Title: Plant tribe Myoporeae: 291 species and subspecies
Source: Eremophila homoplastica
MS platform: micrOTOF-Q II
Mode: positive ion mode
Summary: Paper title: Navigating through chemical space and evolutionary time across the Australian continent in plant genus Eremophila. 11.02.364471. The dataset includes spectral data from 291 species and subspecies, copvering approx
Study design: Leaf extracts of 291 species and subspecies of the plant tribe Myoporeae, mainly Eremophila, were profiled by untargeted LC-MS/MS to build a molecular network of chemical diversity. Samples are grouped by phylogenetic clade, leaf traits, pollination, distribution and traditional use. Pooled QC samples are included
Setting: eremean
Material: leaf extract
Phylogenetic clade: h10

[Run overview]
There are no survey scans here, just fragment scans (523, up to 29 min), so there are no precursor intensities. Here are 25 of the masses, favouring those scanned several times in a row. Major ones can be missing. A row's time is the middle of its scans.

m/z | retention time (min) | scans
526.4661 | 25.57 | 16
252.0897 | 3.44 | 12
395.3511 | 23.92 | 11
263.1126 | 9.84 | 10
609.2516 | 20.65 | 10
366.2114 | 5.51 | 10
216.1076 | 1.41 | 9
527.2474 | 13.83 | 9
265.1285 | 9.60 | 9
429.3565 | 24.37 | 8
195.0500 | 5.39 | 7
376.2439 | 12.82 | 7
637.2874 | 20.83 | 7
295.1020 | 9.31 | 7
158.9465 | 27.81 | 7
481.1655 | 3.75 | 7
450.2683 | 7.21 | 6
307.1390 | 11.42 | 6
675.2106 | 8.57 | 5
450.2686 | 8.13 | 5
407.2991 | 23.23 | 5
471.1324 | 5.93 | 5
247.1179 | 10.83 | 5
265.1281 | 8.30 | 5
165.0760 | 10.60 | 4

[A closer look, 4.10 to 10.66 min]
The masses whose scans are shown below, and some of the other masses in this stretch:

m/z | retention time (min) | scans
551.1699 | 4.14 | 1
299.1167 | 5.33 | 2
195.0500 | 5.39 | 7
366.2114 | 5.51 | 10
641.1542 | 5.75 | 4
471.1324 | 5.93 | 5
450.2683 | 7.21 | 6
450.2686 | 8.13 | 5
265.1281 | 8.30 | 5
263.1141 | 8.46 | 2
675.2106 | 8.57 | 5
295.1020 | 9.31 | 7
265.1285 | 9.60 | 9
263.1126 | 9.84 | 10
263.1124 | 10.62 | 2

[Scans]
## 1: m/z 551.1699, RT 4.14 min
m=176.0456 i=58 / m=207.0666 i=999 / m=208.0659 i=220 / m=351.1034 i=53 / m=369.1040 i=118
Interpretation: Ion C26H31O13+, likely [M+H]+ of C26H30O13; structure open. (p = 0.85).
Assigned peaks: m/z 207.0666 C11H11O4+ | m/z 351.1034 C17H19O8+ | m/z 369.1040 C13H21O12+

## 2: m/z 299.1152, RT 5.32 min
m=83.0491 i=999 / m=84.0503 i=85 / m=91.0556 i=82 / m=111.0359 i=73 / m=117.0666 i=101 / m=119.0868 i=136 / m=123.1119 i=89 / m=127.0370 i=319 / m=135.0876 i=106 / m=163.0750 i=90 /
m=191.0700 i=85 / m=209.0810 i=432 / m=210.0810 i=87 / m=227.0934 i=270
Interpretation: [M+H]+ of C14H18O7; best candidate, uncertain: pentaerythritol triacetate, C=CC(=O)OCC(CO)(COC(=O)C=C)COC(=O)C=C. (p = 0.52).
Assigned peaks: m/z 83.0491 C5H7O+ | m/z 91.0556 C7H7+ | m/z 119.0868 C9H11+ | m/z 127.0370 C6H7O3+ | m/z 163.0750 C10H11O2+ | m/z 191.0700 C11H11O3+ | m/z 209.0810 C11H13O4+ (C3H6O3 lost) | m/z 227.0934 C11H15O5+ (C3H4O2 lost)
Chance of each structure for C14H18O7 [M+H]+: pentaerythritol triacetate, C=CC(=O)OCC(CO)(COC(=O)C=C)COC(=O)C=C 0.52 | none of these 0.48

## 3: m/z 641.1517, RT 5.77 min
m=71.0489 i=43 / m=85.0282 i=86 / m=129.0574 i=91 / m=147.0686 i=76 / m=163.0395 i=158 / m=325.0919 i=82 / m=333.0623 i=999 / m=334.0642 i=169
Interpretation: Tentative composition C31H29O15+. (p = 0.77).
Assigned peaks: m/z 71.0489 C4H7O+ | m/z 85.0282 C4H5O2+ | m/z 163.0395 C9H7O3+ | m/z 325.0919 C15H17O8+

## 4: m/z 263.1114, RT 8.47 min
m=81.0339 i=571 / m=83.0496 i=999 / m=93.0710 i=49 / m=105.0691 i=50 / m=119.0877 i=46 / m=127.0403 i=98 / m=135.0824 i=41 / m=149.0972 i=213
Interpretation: Tentative composition C11H19O7+. (p = 0.53).
Assigned peaks: m/z 81.0339 C5H5O+ | m/z 83.0496 C5H7O+ | m/z 93.0710 C7H9+ | m/z 105.0691 C8H9+ | m/z 127.0403 C6H7O3+ | m/z 149.0972 C10H13O+
Chance of each structure for C11H18O7 [M+H]+: CC=C(C)C(=O)OC1C(O)C(O)C(O)C(O)C1O (in silico) 0.07 | CC=C(C)C(=O)OCC(O)C(O)C(O)C(O)C=O 0.04 | CC=C(C)C(=O)OCC1OC(O)C(O)C(O)C1O (in silico) 0.03 | none of these 0.86

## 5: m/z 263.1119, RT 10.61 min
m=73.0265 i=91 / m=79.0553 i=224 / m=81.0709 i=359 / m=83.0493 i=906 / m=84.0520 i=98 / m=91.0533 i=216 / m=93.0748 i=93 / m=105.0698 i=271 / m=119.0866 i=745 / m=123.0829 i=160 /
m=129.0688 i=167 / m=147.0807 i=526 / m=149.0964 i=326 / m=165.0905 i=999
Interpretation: Tentative composition C11H19O7+. (p = 0.78).
Assigned peaks: m/z 73.0265 C3H5O2+ | m/z 79.0553 C6H7+ | m/z 81.0709 C6H9+ | m/z 83.0493 C5H7O+ | m/z 91.0533 C7H7+ | m/z 105.0698 C8H9+ | m/z 119.0866 C9H11+ | m/z 129.0688 C10H9+ | m/z 147.0807 C10H11O+ | m/z 149.0964 C10H13O+ | m/z 165.0905 C10H13O2+

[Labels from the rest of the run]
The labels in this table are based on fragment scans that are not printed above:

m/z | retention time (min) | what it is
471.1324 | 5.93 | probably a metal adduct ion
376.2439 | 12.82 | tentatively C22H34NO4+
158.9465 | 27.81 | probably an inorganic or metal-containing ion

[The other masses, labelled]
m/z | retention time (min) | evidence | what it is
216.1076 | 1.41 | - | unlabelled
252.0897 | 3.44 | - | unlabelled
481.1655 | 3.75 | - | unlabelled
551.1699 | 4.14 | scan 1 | probably C26H30O13 [M+H]+
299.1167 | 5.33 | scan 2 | tentatively pentaerythritol triacetate, C14H18O7 [M+H]+, usually a lab contaminant
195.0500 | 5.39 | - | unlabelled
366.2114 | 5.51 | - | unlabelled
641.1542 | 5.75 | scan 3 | tentatively C31H29O15+
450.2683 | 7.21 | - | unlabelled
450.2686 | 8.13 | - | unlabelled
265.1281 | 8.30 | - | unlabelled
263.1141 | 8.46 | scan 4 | tentatively C11H19O7+
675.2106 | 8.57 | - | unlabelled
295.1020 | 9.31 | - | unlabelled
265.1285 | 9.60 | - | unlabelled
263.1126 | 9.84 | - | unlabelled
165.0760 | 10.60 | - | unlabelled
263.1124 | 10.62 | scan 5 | tentatively C11H19O7+
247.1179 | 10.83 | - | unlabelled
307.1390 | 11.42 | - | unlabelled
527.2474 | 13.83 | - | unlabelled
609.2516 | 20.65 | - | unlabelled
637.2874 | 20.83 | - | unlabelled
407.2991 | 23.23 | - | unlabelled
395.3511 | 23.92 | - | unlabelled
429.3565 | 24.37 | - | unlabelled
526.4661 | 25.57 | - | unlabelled